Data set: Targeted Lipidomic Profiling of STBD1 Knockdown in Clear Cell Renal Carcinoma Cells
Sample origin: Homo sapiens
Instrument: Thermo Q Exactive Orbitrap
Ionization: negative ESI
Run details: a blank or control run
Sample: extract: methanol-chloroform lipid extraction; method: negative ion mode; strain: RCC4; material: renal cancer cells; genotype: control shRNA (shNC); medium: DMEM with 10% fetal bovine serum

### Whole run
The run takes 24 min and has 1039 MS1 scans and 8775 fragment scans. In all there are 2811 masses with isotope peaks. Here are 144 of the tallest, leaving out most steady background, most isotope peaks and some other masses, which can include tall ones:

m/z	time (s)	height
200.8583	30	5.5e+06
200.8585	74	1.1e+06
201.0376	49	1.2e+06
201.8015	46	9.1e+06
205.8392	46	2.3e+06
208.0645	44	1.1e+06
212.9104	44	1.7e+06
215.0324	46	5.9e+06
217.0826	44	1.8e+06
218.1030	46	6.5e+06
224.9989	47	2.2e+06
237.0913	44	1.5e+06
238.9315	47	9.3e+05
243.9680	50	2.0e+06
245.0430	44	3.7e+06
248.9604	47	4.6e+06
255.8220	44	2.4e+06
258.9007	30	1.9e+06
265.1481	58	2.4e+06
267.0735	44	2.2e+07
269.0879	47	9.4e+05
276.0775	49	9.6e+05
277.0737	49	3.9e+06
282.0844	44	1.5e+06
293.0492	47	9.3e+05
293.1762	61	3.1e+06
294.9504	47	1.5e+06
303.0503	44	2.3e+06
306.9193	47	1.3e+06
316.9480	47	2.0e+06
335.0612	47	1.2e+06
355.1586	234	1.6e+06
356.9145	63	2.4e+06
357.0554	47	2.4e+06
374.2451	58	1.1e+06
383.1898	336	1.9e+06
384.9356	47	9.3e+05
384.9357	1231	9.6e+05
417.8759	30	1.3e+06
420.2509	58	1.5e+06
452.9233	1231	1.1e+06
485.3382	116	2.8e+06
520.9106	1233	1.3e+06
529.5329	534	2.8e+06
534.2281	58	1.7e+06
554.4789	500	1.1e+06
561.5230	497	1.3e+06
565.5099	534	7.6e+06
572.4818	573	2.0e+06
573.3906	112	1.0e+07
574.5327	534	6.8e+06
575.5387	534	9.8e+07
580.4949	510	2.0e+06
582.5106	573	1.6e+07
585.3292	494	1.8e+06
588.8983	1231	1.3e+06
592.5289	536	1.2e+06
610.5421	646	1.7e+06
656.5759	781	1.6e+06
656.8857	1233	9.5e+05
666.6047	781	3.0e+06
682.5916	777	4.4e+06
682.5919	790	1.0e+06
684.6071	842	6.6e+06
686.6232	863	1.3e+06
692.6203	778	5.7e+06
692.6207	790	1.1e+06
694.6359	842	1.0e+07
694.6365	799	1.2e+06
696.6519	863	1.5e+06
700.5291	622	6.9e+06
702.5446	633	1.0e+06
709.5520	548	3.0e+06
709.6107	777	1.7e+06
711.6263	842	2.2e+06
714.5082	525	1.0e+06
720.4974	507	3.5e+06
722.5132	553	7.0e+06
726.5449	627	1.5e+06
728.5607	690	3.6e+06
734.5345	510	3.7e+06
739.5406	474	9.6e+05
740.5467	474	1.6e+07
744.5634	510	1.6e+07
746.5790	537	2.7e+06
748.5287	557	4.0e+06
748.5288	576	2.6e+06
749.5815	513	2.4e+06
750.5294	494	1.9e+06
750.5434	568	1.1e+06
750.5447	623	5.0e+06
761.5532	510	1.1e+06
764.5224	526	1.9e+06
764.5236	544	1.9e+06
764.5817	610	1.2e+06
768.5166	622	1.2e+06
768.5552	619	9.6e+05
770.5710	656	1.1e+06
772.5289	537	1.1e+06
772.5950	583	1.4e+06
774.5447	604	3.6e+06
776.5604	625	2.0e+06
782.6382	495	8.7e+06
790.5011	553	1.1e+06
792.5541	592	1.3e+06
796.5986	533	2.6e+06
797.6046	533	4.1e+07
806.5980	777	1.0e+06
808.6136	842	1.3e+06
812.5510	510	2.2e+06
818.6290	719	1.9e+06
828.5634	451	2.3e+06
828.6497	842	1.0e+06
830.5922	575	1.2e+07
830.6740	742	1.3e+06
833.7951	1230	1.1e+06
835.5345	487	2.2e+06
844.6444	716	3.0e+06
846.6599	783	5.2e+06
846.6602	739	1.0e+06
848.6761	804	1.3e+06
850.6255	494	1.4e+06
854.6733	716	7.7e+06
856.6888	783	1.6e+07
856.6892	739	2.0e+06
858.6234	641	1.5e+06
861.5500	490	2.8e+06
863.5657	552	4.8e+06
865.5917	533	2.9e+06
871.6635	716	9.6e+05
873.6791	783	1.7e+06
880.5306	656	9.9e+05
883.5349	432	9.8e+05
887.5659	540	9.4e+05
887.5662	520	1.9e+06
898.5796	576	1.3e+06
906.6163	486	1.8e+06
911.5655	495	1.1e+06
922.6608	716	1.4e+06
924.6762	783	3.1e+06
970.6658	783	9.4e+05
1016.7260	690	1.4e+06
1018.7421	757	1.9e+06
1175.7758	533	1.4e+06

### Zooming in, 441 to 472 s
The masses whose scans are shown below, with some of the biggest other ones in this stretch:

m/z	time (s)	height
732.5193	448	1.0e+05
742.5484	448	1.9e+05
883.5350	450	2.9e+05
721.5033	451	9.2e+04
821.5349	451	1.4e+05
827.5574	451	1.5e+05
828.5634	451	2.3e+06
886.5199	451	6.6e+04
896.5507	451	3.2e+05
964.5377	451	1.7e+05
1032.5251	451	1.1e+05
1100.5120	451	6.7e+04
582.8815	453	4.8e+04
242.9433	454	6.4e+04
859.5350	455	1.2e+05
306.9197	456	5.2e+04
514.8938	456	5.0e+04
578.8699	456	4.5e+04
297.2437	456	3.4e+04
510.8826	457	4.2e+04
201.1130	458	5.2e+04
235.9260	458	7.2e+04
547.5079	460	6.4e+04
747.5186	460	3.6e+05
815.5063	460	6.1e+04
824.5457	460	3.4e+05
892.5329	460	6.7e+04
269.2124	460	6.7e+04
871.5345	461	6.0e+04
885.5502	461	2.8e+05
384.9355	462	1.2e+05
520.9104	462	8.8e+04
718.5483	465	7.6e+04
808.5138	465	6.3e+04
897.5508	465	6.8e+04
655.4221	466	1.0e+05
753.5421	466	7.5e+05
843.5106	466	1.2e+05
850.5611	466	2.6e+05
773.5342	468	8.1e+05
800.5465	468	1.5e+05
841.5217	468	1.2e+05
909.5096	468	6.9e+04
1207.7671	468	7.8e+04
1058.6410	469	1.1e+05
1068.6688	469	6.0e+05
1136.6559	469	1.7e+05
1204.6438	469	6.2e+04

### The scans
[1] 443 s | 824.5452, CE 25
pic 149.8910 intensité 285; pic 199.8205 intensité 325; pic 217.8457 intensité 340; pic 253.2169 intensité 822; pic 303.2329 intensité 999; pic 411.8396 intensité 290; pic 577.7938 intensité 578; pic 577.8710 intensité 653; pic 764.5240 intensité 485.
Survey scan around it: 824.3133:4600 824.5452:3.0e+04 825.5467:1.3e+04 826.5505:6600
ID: [M+HCOO]- of PC 16:1_20:4, C44H78NO8P (rule-based lipid annotation).
Annotated peaks: 764.5240 C43H75NO8P- (loss of C2H4O2); 303.2329 C20H31O2-; 253.2169 C16H29O2-

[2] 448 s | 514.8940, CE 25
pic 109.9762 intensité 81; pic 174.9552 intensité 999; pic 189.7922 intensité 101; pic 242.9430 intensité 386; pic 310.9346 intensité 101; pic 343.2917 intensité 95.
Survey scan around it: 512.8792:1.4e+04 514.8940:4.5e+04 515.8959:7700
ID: Likely inorganic or metal-containing ion.

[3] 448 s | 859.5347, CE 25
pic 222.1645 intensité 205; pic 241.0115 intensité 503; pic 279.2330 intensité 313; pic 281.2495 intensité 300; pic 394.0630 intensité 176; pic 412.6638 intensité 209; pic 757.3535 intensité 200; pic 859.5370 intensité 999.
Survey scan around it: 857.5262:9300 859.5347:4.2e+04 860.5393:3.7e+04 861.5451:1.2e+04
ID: Lipid: PI 18:1_18:2 (C45H81O13P, [M-H]-).
Annotated peaks: 859.5370 C45H80O13P- precursor; 281.2495 C18H33O2-; 279.2330 C18H31O2-; 241.0115 C6H10O8P-

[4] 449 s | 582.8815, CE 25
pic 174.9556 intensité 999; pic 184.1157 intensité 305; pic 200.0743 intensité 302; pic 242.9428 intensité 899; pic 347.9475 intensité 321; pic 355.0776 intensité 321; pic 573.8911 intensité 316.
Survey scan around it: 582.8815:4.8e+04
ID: Likely inorganic or metal-containing ion.

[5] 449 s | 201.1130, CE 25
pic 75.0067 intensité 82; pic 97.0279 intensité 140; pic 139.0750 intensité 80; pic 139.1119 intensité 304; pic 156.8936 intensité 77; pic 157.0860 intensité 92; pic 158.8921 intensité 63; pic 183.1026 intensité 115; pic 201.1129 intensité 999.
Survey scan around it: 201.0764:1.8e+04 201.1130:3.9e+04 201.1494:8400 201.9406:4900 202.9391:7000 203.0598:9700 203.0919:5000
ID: Best ion formula, uncertain: C10H17O4-. A better scan would help confirm this.

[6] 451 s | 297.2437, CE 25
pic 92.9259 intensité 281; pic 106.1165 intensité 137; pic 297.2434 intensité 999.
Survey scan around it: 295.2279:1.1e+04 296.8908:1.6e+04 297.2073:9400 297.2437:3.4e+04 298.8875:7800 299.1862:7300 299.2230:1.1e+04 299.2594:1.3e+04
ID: Best ion formula, uncertain: C18H33O3-. A better scan would help confirm this.

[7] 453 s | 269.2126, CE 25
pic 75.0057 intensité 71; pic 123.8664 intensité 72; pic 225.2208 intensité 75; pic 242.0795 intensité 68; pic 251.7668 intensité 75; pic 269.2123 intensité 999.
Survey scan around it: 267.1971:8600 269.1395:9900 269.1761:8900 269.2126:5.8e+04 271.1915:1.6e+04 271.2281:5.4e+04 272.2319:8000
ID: Composition C16H29O3-; not identified further. A better scan would help confirm this.

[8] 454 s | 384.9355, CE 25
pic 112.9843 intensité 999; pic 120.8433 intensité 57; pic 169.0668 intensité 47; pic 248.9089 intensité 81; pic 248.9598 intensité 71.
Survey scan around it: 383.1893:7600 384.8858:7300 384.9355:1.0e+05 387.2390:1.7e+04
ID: Likely inorganic or metal-containing ion.

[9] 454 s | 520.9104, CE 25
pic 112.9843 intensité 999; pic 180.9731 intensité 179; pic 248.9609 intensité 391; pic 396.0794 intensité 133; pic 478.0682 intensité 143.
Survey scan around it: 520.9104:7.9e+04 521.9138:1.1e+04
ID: Likely inorganic or metal-containing ion.

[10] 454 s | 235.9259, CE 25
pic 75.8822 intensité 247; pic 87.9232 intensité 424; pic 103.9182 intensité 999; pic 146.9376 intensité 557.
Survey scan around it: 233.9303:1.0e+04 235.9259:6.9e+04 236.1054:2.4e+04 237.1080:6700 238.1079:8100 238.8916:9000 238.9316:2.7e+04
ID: Likely inorganic or metal-containing ion.

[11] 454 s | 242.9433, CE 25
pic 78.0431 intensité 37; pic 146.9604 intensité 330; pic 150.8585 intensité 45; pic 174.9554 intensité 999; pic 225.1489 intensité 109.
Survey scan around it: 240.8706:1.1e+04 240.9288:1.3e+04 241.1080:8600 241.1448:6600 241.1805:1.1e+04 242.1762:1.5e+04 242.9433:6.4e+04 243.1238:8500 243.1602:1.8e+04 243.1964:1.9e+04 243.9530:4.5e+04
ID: Likely inorganic or metal-containing ion. A better scan would help confirm this.

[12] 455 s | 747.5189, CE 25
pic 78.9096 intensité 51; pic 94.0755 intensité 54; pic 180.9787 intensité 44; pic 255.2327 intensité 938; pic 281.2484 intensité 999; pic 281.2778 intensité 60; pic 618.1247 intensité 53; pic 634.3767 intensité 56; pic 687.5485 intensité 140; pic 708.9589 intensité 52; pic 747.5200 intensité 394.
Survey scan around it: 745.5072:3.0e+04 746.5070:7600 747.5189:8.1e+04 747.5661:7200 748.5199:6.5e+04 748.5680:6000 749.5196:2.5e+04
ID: Best ion formula, uncertain: C40H76O10P-.
Annotated peaks: 747.5200 C40H76O10P- precursor; 281.2484 C18H33O2-; 255.2327 C16H31O2-

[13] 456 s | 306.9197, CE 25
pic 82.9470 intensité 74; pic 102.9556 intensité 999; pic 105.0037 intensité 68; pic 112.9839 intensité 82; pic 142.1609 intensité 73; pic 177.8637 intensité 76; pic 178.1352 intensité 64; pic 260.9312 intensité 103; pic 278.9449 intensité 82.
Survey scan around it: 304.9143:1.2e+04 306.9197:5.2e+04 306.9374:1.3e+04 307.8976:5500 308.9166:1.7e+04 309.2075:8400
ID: Likely inorganic or metal-containing ion.

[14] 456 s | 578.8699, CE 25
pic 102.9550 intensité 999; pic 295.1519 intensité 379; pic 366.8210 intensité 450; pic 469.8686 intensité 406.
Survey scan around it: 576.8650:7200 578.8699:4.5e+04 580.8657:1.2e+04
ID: Likely inorganic or metal-containing ion.

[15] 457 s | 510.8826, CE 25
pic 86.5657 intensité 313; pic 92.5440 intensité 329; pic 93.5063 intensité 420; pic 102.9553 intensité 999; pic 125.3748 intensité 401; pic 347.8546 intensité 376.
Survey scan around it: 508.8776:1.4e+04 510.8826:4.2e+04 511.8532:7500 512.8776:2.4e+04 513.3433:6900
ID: Likely inorganic or metal-containing ion. A better scan would help confirm this.

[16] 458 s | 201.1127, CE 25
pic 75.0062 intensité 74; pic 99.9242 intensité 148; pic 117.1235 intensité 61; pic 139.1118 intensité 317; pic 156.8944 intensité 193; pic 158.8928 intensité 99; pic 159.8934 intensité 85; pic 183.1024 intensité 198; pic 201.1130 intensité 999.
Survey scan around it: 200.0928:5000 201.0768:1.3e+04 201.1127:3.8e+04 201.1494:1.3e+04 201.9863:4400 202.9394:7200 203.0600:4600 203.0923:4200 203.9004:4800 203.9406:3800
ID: Ion C10H17O4-, likely [M-H]- of C10H18O4; structure open.

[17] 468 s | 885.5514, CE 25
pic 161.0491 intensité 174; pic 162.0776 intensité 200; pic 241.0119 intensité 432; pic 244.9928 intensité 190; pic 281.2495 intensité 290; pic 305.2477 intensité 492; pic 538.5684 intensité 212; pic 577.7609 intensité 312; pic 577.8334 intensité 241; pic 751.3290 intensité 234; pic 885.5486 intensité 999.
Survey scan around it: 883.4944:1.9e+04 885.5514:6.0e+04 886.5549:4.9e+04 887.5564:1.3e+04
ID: Fragments are those of a phosphatidylinositol. Mass fits PI 18:1_20:3, C47H83O13P, as [M-H]-.
Annotated peaks: 885.5486 C47H82O13P- precursor; 305.2477 C20H33O2-; 241.0119 C6H10O8P-

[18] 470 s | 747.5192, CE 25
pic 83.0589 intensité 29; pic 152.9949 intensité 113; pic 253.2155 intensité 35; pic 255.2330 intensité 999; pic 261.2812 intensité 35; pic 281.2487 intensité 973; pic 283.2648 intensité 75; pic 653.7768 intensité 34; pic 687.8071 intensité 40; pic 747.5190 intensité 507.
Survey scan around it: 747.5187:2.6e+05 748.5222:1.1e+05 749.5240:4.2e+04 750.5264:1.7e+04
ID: phosphatidylglycerol (or its isomer BMP); PG 16:0_18:1; C40H77O10P; [M-H]-.
Annotated peaks: 747.5190 C40H76O10P- precursor; 283.2648 C18H35O2-; 281.2487 C18H33O2-; 255.2330 C16H31O2-; 152.9949 C3H6O5P-

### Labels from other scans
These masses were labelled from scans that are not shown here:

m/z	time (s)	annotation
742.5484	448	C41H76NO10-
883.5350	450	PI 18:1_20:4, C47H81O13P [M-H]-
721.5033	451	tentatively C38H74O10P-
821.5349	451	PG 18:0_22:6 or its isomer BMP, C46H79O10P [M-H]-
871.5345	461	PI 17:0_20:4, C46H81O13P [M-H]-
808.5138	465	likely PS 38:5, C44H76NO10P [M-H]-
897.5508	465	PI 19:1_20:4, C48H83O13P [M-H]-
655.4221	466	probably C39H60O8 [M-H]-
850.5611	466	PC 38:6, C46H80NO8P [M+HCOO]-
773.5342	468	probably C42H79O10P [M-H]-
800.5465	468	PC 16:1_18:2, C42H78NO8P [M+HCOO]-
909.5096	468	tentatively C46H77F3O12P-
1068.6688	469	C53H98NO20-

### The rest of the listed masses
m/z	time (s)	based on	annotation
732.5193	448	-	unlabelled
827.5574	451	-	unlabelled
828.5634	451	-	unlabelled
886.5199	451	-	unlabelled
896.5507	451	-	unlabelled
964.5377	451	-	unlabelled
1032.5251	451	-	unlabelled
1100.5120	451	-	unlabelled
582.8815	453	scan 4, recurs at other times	probably an inorganic or metal-containing ion (perhaps background, or a peak's tail)
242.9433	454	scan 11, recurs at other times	probably an inorganic or metal-containing ion (perhaps background, or a peak's tail)
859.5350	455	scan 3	PI 18:1_18:2, C45H81O13P [M-H]-
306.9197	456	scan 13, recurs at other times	probably an inorganic or metal-containing ion (perhaps background, or a peak's tail)
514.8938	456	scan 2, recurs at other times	probably an inorganic or metal-containing ion (perhaps background, or a peak's tail)
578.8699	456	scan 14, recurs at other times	probably an inorganic or metal-containing ion (perhaps background, or a peak's tail)
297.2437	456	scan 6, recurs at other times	tentatively C18H33O3- (perhaps background, or a peak's tail)
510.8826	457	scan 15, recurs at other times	probably an inorganic or metal-containing ion (perhaps background, or a peak's tail)
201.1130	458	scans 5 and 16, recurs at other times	probably C10H18O4 [M-H]- (perhaps background, or a peak's tail)
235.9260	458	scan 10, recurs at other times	probably an inorganic or metal-containing ion (perhaps background, or a peak's tail)
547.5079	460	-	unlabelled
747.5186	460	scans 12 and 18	PG 16:0_18:1 or its isomer BMP, C40H77O10P [M-H]-
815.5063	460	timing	probably [M-H+HCOONa]- of the molecule that gives 747.5186 (PG 16:0_18:1 or its isomer BMP)
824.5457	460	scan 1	PC 16:1_20:4, C44H78NO8P [M+HCOO]-
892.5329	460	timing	probably [M+HCOO+HCOONa]- of the molecule that gives 824.5457 (PC 16:1_20:4)
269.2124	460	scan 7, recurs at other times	probably C16H29O3- (perhaps background, or a peak's tail)
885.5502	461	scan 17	PI 18:1_20:3, C47H83O13P [M-H]-
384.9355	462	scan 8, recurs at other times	probably an inorganic or metal-containing ion (perhaps background, or a peak's tail)
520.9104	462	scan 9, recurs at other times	probably an inorganic or metal-containing ion (perhaps background, or a peak's tail)
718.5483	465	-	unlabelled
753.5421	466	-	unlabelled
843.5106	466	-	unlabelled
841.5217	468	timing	probably [M-H+HCOONa]- of the molecule that gives 773.5342 (C42H79O10P)
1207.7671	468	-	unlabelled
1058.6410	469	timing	probably [M+Cl]- of the molecule that gives 1068.6688 (C52H97NO18)
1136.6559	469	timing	probably [M+HCOO+HCOONa]- of the molecule that gives 1068.6688 (C52H97NO18)
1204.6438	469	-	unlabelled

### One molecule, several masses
- At 460 s, 2 masses probably come from one molecule, PG 16:0_18:1 or its isomer BMP (C40H77O10P): 747.5186 [M-H]- and 815.5063 [M-H+HCOONa]-.
- At 460 s, 2 masses probably come from one molecule, PC 16:1_20:4 (C44H78NO8P): 824.5457 [M+HCOO]- and 892.5329 [M+HCOO+HCOONa]-.
- At 468 s, 2 masses probably come from one molecule, C42H79O10P: 773.5342 [M-H]- and 841.5217 [M-H+HCOONa]-.
- At 469 s, 3 masses probably come from one molecule, C52H97NO18: 1068.6688 [M+HCOO]-, 1058.6410 [M+Cl]- and 1136.6559 [M+HCOO+HCOONa]-.